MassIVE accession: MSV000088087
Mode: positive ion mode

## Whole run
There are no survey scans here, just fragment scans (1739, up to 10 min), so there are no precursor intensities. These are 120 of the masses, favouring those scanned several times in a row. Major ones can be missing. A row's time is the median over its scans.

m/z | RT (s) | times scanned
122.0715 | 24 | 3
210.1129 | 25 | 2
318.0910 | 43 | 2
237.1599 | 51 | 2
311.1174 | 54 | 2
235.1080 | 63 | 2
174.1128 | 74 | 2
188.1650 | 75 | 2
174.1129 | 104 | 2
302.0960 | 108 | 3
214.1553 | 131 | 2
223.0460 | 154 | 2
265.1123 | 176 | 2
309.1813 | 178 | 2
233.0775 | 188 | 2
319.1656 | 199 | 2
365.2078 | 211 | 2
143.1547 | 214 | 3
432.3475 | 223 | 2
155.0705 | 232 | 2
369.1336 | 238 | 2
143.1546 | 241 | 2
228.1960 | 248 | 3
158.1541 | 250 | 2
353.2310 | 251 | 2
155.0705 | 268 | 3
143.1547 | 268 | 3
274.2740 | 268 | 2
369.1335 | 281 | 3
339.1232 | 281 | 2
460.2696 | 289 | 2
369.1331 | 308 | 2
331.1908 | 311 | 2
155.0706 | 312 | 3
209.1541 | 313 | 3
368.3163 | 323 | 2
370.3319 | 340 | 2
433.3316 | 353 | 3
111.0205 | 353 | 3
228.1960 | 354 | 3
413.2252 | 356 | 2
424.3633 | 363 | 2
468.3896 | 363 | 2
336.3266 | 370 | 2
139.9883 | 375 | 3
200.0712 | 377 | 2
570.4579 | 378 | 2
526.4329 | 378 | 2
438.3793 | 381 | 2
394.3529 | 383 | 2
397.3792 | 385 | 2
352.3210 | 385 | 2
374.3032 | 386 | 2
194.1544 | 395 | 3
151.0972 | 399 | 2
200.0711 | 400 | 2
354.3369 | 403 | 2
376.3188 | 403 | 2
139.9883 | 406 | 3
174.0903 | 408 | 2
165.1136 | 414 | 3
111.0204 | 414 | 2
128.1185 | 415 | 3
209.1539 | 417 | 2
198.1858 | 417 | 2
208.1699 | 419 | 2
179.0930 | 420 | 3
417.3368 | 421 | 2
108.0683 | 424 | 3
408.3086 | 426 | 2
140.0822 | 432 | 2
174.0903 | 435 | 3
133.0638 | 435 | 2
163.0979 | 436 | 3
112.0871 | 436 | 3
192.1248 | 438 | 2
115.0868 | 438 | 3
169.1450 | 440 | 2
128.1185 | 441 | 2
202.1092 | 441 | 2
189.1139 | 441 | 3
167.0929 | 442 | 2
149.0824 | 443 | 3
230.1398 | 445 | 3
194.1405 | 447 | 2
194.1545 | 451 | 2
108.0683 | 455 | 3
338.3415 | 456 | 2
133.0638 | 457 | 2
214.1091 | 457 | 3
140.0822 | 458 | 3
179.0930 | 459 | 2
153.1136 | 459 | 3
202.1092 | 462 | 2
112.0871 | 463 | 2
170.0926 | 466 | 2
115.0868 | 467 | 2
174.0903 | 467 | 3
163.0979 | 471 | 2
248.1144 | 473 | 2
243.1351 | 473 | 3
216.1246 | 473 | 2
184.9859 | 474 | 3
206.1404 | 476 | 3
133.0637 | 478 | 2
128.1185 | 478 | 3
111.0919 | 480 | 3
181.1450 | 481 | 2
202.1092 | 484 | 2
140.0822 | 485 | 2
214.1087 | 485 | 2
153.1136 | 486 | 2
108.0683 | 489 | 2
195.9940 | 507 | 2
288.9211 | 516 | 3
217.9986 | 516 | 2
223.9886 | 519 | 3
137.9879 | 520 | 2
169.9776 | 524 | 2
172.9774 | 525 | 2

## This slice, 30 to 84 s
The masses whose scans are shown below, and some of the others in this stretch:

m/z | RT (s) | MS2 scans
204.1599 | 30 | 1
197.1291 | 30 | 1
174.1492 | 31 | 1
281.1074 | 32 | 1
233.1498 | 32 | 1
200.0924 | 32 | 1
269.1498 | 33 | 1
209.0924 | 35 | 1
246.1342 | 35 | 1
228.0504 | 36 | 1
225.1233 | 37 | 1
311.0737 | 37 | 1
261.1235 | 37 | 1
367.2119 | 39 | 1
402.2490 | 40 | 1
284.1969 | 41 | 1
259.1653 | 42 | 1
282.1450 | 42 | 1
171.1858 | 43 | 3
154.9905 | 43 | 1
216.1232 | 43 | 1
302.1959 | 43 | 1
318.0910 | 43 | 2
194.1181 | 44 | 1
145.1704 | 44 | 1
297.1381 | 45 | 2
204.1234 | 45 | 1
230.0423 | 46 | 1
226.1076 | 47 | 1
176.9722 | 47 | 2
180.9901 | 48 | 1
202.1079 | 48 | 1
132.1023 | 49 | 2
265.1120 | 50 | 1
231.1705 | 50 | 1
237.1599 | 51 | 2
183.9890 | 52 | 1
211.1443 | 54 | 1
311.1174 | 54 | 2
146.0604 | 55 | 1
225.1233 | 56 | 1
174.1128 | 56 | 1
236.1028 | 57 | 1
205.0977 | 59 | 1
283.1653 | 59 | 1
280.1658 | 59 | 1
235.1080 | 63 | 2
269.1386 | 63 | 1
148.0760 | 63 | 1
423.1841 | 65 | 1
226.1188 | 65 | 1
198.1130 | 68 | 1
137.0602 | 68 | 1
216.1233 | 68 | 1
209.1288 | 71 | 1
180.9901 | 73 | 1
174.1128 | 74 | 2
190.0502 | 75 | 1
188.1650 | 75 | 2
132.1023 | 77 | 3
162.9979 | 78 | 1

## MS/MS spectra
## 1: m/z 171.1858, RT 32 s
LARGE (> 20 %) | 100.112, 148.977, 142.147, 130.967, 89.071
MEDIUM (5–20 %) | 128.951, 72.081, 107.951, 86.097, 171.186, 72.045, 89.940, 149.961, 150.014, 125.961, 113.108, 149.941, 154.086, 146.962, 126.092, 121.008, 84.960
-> Ion C10H23N2+, likely [M+H]+ of C10H22N2; structure open.

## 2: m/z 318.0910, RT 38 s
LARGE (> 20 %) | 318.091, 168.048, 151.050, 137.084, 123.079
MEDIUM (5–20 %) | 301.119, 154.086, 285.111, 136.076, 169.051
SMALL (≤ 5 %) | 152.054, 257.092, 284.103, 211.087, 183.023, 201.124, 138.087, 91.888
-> Formula only (level 4): C15H15N3O3S, [M+H]+.
Peak formulas, by exact mass: 123.079: C6H9N3+• | 136.076: C8H10NO+ (C7H6N2O2S lost) | 137.084: C8H11NO+• | 151.050: C7H7N2O2+ (C8H9NOS lost) | 154.086: C8H12NO2+ (C7H4N2OS lost) | 168.048: C8H10NOS+ (C7H6N2O2 lost) | 183.023: C7H7N2O2S+ (C8H9NO lost) | 211.087: C13H11N2O+ (C2H5NO2S lost) | 257.092: C14H13N2O3+ (CH3NS lost) | 284.103: C15H14N3O3+ (H2S lost) | 285.111: C15H15N3O3+• | 318.091: C15H16N3O3S+ precursor

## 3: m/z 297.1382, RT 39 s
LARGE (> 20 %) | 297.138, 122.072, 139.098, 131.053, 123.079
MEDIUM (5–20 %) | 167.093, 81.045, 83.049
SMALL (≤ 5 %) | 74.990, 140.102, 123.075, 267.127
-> Low-mass fragments fit 167.093 C7H11N4O+, 139.098 C6H11N4+, 122.072 C6H8N3+, 83.049 C5H7O+, 81.045 C4H5N2+. Formula candidates: C13H21N4O2S+, score 0.44. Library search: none.

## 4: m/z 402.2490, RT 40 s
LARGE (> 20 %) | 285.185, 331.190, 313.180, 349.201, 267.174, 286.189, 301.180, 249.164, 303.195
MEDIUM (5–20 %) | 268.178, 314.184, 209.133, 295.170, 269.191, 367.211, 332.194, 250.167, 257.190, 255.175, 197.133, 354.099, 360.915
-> Ion C20H36NO7+, likely [M+NH4]+ of C20H32O7; structure open. Confidence 0.99.
Peak formulas, by exact mass: 197.133: C15H17+ | 209.133: C16H17+ | 255.175: C18H23O+ | 257.190: C18H25O+ | 267.174: C19H23O+ | 269.191: C19H25O+ | 285.185: C19H25O2+ | 301.180: C19H25O3+ | 303.195: C19H27O3+ | 313.180: C20H25O3+ | 331.190: C20H27O4+ | 349.201: C20H29O5+ (2 H2O + NH3 lost)
Chance of each structure for C20H32O7 [M+NH4]+: CC1(C(=O)O)CCCC2(C)C1C(O)C(O)C13CC(CO)C(O)(C1)C(O)CC23 0.15 | other 0.85

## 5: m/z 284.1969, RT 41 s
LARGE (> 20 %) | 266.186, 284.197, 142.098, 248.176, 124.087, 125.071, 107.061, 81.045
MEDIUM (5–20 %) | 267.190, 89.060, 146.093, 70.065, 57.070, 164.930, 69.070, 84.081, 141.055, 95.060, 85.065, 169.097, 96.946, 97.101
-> Ion C14H26N3O3+, likely [M+H]+ of C14H25N3O3; structure open. Confidence 0.95.
Peak formulas, by exact mass: 57.070: C4H9+ | 69.070: C5H9+ | 70.065: C4H8N+ | 81.045: C4H5N2+ | 84.081: C5H10N+ | 85.065: C5H9O+ (C9H17N3O2 lost) | 95.060: C5H7N2+ (C9H19NO3 lost) | 97.101: C7H13+ (C7H13N3O3 lost) | 107.061: C6H7N2+ (C8H19NO3 lost) | 124.087: C6H10N3+ (C8H16O3 lost) | 125.071: C6H9N2O+ (C8H17NO2 lost) | 141.055: C7H9O3+ (C7H17N3 lost) | 142.098: C6H12N3O+ (C8H14O2 lost) | 146.093: C5H12N3O2+ (C9H14O lost) | 169.097: C8H13N2O2+ (C6H13NO lost) | 248.176: C14H22N3O+ (2 H2O lost) | 266.186: C14H24N3O2+ (H2O lost) | 284.197: C14H26N3O3+ precursor
Chance of each structure for C14H25N3O3 [M+H]+: CCCCCC(O)CC(=O)NC(CO)Cc1cnc[nH]1 (in silico) 0.07 | CCC(O)CCCCC(=O)NC(CO)Cc1cnc[nH]1 (in silico) 0.03 | O=C(CCCCCCCO)NC(CO)Cc1cnc[nH]1 (in silico) 0.03 | other 0.87

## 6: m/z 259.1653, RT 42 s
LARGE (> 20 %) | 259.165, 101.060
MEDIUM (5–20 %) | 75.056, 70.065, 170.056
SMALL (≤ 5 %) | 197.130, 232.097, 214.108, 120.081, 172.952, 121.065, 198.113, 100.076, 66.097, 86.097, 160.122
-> Ion C12H23N2O4+, likely [M+H]+ of C12H22N2O4; structure open. Confidence 0.80.
Peak formulas, by exact mass: 70.065: C4H8N+ (C8H15NO4 lost) | 75.056: C2H7N2O+ (C10H16O3 lost) | 86.097: C5H12N+ (C7H11NO4 lost) | 100.076: C5H10NO+ (C7H13NO3 lost) | 101.060: C5H9O2+ (C7H14N2O2 lost) | 120.081: C8H10N+ | 121.065: C8H9O+ | 197.130: C10H17N2O2+ (C2H6O2 lost) | 198.113: C10H16NO3+ (C2H7NO lost) | 214.108: C10H16NO4+ (C2H7N lost) | 259.165: C12H23N2O4+ precursor

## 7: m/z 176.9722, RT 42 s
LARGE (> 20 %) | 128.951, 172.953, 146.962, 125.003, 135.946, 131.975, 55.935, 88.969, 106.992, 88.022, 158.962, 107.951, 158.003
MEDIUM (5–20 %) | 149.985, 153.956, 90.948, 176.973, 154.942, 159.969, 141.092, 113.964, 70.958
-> Likely inorganic or metal-containing ion. Confidence 0.80.

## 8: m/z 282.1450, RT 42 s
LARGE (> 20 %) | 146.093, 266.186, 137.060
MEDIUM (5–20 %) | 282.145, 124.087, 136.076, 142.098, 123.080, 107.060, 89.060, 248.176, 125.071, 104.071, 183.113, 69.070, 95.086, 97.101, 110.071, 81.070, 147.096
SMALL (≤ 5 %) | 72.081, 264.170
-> Best ion formula, uncertain: C13H20N3O4+. This ion alone may not settle the call. Confidence 0.57.
Peak formulas, by exact mass: 69.070: C5H9+ | 72.081: C4H10N+ | 81.070: C6H9+ | 89.060: C4H9O2+ (C9H11N3O2 lost) | 95.086: C7H11+ (C6H9N3O4 lost) | 97.101: C7H13+ (C6H7N3O4 lost) | 104.071: C4H10NO2+ (C9H10N2O2 lost) | 107.060: C6H7N2+ (C7H13NO4 lost) | 110.071: C5H8N3+ (C8H12O4 lost) | 123.080: C6H9N3+• | 124.087: C6H10N3+ (C7H10O4 lost) | 125.071: C6H9N2O+ (C7H11NO3 lost) | 136.076: C8H10NO+ (C5H10N2O3 lost) | 137.060: C8H9O2+ (C5H11N3O2 lost) | 142.098: C6H12N3O+ (C7H8O3 lost) | 146.093: C5H12N3O2+ (C8H8O2 lost) | 183.113: C9H15N2O2+ (C4H5NO2 lost) | 282.145: C13H20N3O4+ precursor

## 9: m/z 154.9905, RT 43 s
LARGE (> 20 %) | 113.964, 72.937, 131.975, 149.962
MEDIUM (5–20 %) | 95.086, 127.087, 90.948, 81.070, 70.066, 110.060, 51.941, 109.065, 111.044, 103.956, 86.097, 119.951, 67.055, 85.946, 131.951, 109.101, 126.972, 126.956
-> Likely inorganic or metal-containing ion. Confidence 0.80.

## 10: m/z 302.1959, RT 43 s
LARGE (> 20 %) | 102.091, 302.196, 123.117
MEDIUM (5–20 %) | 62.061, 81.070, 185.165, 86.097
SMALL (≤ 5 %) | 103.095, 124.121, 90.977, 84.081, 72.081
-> [M+H]+ of C15H27NO5; best candidate, uncertain: CC1(C)CC(OC(=O)CCC(=O)O)CC(C)(C)N1CCO. Confidence 0.63.
Peak formulas, by exact mass: 62.061: C2H8NO+ | 81.070: C6H9+ | 86.097: C5H12N+ | 102.091: C5H12NO+ | 123.117: C9H15+ (C6H13NO5 lost) | 302.196: C15H28NO5+ precursor
Chance of each structure for C15H27NO5 [M+H]+: CC1(C)CC(OC(=O)CCC(=O)O)CC(C)(C)N1CCO 0.63 | CC1(C)CC(O)CC(C)(C)N1CCOC(=O)CCC(=O)O 0.05 | CCON1C(C)(C)CC(OC(=O)CCC(=O)O)CC1(C)C 0.04 | CC(O)N1C(C)(C)CC(OC(=O)CCC(=O)O)CC1(C)C 0.03 | other 0.25

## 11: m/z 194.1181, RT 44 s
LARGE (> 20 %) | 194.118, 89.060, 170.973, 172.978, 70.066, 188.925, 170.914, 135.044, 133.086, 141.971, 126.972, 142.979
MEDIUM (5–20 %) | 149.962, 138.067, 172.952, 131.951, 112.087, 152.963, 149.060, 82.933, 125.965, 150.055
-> Composition C11H16NO2+; not identified further. A better scan would help confirm this.

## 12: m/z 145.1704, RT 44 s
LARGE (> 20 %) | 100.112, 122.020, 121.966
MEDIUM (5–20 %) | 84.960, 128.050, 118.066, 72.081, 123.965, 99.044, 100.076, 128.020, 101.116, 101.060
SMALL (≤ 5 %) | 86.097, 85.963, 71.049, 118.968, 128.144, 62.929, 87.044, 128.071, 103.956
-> Ion C8H21N2+, likely [M+H]+ of C8H20N2; structure open. Some main peaks are unassigned, so the spectrum may be mixed.

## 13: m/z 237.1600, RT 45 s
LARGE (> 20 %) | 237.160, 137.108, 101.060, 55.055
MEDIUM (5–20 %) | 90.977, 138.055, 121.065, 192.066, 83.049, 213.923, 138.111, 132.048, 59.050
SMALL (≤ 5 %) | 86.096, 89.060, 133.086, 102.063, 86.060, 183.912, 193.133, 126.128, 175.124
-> Composition C13H21N2O2+; not identified further. Confidence 0.99.
Peak formulas, by exact mass: 55.055: C4H7+ (C9H14N2O2 lost) | 59.050: C3H7O+ (C10H14N2O lost) | 83.049: C5H7O+ (C8H14N2O lost) | 86.060: C4H8NO+ (C9H13NO lost) | 86.096: C5H12N+ (C8H9NO2 lost) | 101.060: C5H9O2+ (C8H12N2 lost) | 121.065: C8H9O+ (C5H12N2O lost) | 137.108: C8H13N2+ (C5H8O2 lost) | 138.055: C7H8NO2+ (C6H13N lost) | 193.133: C11H17N2O+ (C2H4O lost) | 237.160: C13H21N2O2+ precursor

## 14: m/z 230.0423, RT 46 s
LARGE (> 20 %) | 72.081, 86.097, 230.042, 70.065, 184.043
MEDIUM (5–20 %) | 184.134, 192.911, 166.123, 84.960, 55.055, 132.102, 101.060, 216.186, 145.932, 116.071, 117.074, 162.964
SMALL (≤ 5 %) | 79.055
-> Low-mass fragments fit 116.071 C5H10NO2+, 72.081 C4H10N+, 70.065 C4H8N+, 55.055 C4H7+. Formula candidates: C5H13NO7P+, score 0.30. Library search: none.

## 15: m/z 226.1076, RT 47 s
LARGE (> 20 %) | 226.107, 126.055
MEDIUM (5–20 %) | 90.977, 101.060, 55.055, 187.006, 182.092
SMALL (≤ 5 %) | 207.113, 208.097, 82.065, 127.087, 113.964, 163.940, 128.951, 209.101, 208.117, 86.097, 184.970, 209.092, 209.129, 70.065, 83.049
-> Ion C11H16NO4+, likely [M+H]+ of C11H15NO4; structure open. Confidence 0.74.
Peak formulas, by exact mass: 55.055: C4H7+ (C7H9NO4 lost) | 70.065: C4H8N+ (C7H8O4 lost) | 82.065: C5H8N+ (C6H8O4 lost) | 83.049: C5H7O+ (C6H9NO3 lost) | 86.097: C5H12N+ (C6H4O4 lost) | 101.060: C5H9O2+ (C6H7NO2 lost) | 126.055: C6H8NO2+ (C5H8O2 lost) | 208.097: C11H14NO3+ (H2O lost) | 226.107: C11H16NO4+ precursor

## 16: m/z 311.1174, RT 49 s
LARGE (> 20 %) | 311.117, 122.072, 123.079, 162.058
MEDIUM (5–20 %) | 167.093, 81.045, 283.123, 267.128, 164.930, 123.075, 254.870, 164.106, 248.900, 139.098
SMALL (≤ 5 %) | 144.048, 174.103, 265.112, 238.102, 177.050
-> Formula candidates: C13H19N4O3S+, score 0.82. The first would be C13H18N4O3S as [M+H]+. Assuming C13H19N4O3S+: peaks explained: 283.123 C12H19N4O2S+, 267.128 C12H19N4OS+, 167.093 C7H11N4O+, 162.058 C6H12NO2S+, 139.098 C6H11N4+, 122.072 C6H8N3+, 81.045 C4H5N2+. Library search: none.

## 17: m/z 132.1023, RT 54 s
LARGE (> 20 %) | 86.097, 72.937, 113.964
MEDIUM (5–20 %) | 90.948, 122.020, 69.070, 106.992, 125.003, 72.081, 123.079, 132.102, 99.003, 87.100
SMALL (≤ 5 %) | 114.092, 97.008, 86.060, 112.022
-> Ion C6H14NO2+, likely [M+H]+ of C6H13NO2; structure open. Confidence 0.98.
Peak formulas, by exact mass: 69.070: C5H9+ (CH5NO2 lost) | 72.081: C4H10N+ (C2H4O2 lost) | 86.097: C5H12N+ (CH2O2 lost) | 114.092: C6H12NO+ (H2O lost) | 132.102: C6H14NO2+ precursor
Chance of each structure for C6H13NO2 [M+H]+: Leucine, CC(C)CC(N)C(=O)O 0.29 | Isoleucine, CCC(C)C(N)C(=O)O 0.12 | Norleucine, CCCCC(N)C(=O)O 0.05 | other 0.54

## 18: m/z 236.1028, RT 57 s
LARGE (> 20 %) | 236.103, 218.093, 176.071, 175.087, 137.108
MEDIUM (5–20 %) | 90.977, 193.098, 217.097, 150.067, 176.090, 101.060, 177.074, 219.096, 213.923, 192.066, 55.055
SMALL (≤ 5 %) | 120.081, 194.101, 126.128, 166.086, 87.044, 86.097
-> Ion C11H14N3O3+, likely [M+H]+ of C11H13N3O3; structure open. A better scan would help confirm this. Confidence 0.92.
Peak formulas, by exact mass: 55.055: C4H7+ (C7H7N3O3 lost) | 87.044: C4H7O2+ (C7H7N3O lost) | 101.060: C5H9O2+ (C6H5N3O lost) | 120.081: C8H10N+ (C3H4N2O3 lost) | 137.108: C8H13N2+ (C3HNO3 lost) | 150.067: C7H8N3O+ (C4H6O2 lost) | 166.086: C9H12NO2+ (C2H2N2O lost) | 175.087: C10H11N2O+ (CH3NO2 lost) | 176.071: C10H10NO2+ (CH4N2O lost) | 192.066: C10H10NO3+ (CH4N2 lost) | 193.098: C10H13N2O2+ (HNCO lost) | 218.093: C11H12N3O2+ (H2O lost) | 236.103: C11H14N3O3+ precursor
Chance of each structure for C11H13N3O3 [M+H]+: 4-[(2-oxo-1,3-dihydrobenzimidazol-5-yl)amino]butanoic acid, O=C(O)CCCNc1ccc2[nH]c(=O)[nH]c2c1 0.44 | other 0.56

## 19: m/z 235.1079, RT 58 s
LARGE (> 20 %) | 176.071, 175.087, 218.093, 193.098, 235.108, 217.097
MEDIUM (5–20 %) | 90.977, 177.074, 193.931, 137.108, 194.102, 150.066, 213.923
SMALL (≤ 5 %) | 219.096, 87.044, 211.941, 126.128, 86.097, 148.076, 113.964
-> Ion C12H15N2O3+, likely [M+H]+ of C12H14N2O3; structure open. Confidence 0.84.
Peak formulas, by exact mass: 87.044: C4H7O2+ (C8H8N2O lost) | 137.108: C8H13N2+ (C4H2O3 lost) | 175.087: C10H11N2O+ (C2H4O2 lost) | 176.071: C10H10NO2+ (C2H5NO lost) | 193.098: C10H13N2O2+ (C2H2O lost) | 217.097: C12H13N2O2+ (H2O lost) | 235.108: C12H15N2O3+ precursor

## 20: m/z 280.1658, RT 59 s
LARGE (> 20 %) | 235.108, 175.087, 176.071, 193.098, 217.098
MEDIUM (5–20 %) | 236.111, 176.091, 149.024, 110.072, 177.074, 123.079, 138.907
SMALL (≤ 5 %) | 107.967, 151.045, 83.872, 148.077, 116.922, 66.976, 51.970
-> Composition C14H22N3O3+; not identified further. Confidence 0.97.
Peak formulas, by exact mass: 110.072: C5H8N3+ (C9H14O3 lost) | 149.024: C8H5O3+ (C6H17N3 lost) | 175.087: C10H11N2O+ (C4H11NO2 lost) | 176.071: C10H10NO2+ (C4H12N2O lost) | 193.098: C10H13N2O2+ (C4H9NO lost) | 217.098: C12H13N2O2+ | 235.108: C12H15N2O3+ (C2H7N lost)

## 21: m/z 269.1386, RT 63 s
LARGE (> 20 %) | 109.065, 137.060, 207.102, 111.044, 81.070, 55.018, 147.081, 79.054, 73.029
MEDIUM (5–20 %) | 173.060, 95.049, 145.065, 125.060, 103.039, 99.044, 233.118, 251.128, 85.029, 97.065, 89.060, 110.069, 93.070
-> Composition C14H21O5+; not identified further. Confidence 0.97.
Peak formulas, by exact mass: 55.018: C3H3O+ | 73.029: C3H5O2+ (C11H16O3 lost) | 79.054: C6H7+ (C8H14O5 lost) | 81.070: C6H9+ (C8H12O5 lost) | 85.029: C4H5O2+ (C10H16O3 lost) | 89.060: C4H9O2+ (C10H12O3 lost) | 93.070: C7H9+ (C7H12O5 lost) | 95.049: C6H7O+ (C8H14O4 lost) | 97.065: C6H9O+ (C8H12O4 lost) | 99.044: C5H7O2+ (C9H14O3 lost) | 103.039: C4H7O3+ (C10H14O2 lost) | 109.065: C7H9O+ (C7H12O4 lost) | 111.044: C6H7O2+ (C8H14O3 lost) | 125.060: C7H9O2+ (C7H12O3 lost) | 137.060: C8H9O2+ (C6H12O3 lost) | 145.065: C10H9O+ | 147.081: C10H11O+ (C4H10O4 lost) | 173.060: C11H9O2+ | 207.102: C12H15O3+ (C2H6O2 lost) | 233.118: C14H17O3+ (2 H2O lost) | 251.128: C14H19O4+ (H2O lost)

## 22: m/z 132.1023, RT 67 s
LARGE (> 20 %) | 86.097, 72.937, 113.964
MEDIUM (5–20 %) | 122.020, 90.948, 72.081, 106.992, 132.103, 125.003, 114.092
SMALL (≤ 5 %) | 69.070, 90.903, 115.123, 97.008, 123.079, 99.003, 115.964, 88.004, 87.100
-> Ion C6H14NO2+, likely [M+H]+ of C6H13NO2; structure open. Confidence 0.98. Class: Carboxylic acids and derivatives.
Peak formulas, by exact mass: 69.070: C5H9+ (CH5NO2 lost) | 72.081: C4H10N+ (C2H4O2 lost) | 86.097: C5H12N+ (CH2O2 lost) | 114.092: C6H12NO+ (H2O lost) | 132.103: C6H14NO2+ precursor
Chance of each structure for C6H13NO2 [M+H]+: Leucine, CC(C)CC(N)C(=O)O 0.29 | Isoleucine, CCC(C)C(N)C(=O)O 0.12 | Norleucine, CCCCC(N)C(=O)O 0.05 | other 0.54

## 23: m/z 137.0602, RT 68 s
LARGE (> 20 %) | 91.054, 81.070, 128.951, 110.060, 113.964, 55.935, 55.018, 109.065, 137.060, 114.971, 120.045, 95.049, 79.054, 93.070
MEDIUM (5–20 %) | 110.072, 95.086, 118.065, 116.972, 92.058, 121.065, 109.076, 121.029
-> Ion C8H9O2+, likely [M+H]+ of C8H8O2; structure open.

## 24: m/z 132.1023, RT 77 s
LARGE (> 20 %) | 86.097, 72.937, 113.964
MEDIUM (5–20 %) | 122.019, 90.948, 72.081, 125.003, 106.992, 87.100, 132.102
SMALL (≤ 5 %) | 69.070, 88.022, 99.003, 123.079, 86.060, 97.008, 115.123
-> Ion C6H14NO2+, likely [M+H]+ of C6H13NO2; structure open. Confidence 0.98.
Peak formulas, by exact mass: 69.070: C5H9+ (CH5NO2 lost) | 72.081: C4H10N+ (C2H4O2 lost) | 86.097: C5H12N+ (CH2O2 lost) | 132.102: C6H14NO2+ precursor
Chance of each structure for C6H13NO2 [M+H]+: Leucine, CC(C)CC(N)C(=O)O 0.29 | Isoleucine, CCC(C)C(N)C(=O)O 0.12 | Norleucine, CCCCC(N)C(=O)O 0.05 | other 0.54

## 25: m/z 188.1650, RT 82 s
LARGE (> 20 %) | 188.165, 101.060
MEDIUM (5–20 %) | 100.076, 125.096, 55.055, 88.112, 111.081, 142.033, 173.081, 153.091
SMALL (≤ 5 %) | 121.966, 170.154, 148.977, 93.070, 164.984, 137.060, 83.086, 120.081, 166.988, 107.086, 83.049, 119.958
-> Ion C10H22NO2+, likely [M+H]+ of C10H21NO2; structure open. Confidence 0.93.
Peak formulas, by exact mass: 55.055: C4H7+ (C6H15NO2 lost) | 83.049: C5H7O+ | 83.086: C6H11+ (C4H11NO2 lost) | 88.112: C5H14N+ (C5H8O2 lost) | 93.070: C7H9+ | 100.076: C5H10NO+ (C5H12O lost) | 101.060: C5H9O2+ (C5H13N lost) | 107.086: C8H11+ | 111.081: C7H11O+ | 125.096: C8H13O+ | 170.154: C10H20NO+ (H2O lost) | 188.165: C10H22NO2+ precursor

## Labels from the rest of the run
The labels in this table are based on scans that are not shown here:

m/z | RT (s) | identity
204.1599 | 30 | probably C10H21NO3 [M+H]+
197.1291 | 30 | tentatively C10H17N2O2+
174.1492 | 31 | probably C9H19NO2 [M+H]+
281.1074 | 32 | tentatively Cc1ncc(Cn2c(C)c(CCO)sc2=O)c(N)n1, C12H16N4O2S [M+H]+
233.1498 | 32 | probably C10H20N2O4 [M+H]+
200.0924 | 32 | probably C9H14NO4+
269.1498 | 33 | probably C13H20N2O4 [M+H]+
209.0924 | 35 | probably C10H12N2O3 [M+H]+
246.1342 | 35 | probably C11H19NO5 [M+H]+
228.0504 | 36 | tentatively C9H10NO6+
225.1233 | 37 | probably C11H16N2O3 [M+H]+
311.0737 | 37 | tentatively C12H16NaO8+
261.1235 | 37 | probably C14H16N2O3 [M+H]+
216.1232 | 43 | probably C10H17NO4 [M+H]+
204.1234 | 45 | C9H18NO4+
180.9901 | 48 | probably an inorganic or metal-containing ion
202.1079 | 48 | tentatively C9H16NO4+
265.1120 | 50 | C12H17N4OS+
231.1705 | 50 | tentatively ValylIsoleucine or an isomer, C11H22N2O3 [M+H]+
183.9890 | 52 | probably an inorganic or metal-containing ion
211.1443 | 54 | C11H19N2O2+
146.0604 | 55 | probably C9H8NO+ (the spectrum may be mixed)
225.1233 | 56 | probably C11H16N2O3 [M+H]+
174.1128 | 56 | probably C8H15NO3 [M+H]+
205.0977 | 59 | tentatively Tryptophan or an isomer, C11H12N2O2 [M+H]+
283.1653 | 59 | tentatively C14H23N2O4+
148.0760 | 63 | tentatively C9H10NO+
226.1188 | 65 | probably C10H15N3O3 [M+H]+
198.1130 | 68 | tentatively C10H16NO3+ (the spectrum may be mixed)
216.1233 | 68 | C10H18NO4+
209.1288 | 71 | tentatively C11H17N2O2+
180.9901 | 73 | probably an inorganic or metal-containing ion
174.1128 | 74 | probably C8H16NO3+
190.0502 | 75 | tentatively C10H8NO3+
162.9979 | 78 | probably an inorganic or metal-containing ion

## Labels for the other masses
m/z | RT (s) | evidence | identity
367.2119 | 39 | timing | probably [M+H-H2O]+ of the molecule that gives 402.2490 (C20H32O7)
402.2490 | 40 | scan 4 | probably C20H32O7 [M+NH4]+
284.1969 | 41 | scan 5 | probably C14H25N3O3 [M+H]+
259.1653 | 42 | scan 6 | probably C12H22N2O4 [M+H]+
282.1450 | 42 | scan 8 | tentatively C13H20N3O4+
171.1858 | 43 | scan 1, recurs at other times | probably C10H22N2 [M+H]+ (perhaps background, or a peak's tail)
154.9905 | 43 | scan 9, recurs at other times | probably an inorganic or metal-containing ion (perhaps background, or a peak's tail)
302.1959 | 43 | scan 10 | tentatively CC1(C)CC(OC(=O)CCC(=O)O)CC(C)(C)N1CCO, C15H27NO5 [M+H]+, usually a lab contaminant
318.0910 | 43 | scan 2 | probably C15H15N3O3S [M+H]+
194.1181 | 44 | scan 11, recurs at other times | probably C11H16NO2+ (perhaps background, or a peak's tail)
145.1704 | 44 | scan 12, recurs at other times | probably C8H20N2 [M+H]+ (the spectrum may be mixed) (perhaps background, or a peak's tail)
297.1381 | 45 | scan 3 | unknown
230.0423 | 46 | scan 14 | unknown
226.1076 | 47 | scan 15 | probably C11H15NO4 [M+H]+
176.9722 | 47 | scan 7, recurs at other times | probably an inorganic or metal-containing ion (perhaps background, or a peak's tail)
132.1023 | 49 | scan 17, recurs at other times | probably C6H13NO2 [M+H]+ (perhaps background, or a peak's tail)
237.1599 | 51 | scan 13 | C13H21N2O2+
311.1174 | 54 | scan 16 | unknown
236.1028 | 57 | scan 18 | probably C11H13N3O3 [M+H]+
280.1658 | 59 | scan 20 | C14H22N3O3+
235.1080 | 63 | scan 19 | probably C12H14N2O3 [M+H]+
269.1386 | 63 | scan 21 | C14H21O5+
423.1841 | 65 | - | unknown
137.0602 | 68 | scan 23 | probably C8H8O2 [M+H]+
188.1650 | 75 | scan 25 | probably C10H21NO2 [M+H]+
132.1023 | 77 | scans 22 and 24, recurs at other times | probably C6H13NO2 [M+H]+ (perhaps background, or a peak's tail)

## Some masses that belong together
- At 40 s, 2 masses probably come from one molecule, C20H32O7: 402.2490 [M+NH4]+ and 367.2119 [M+H-H2O]+.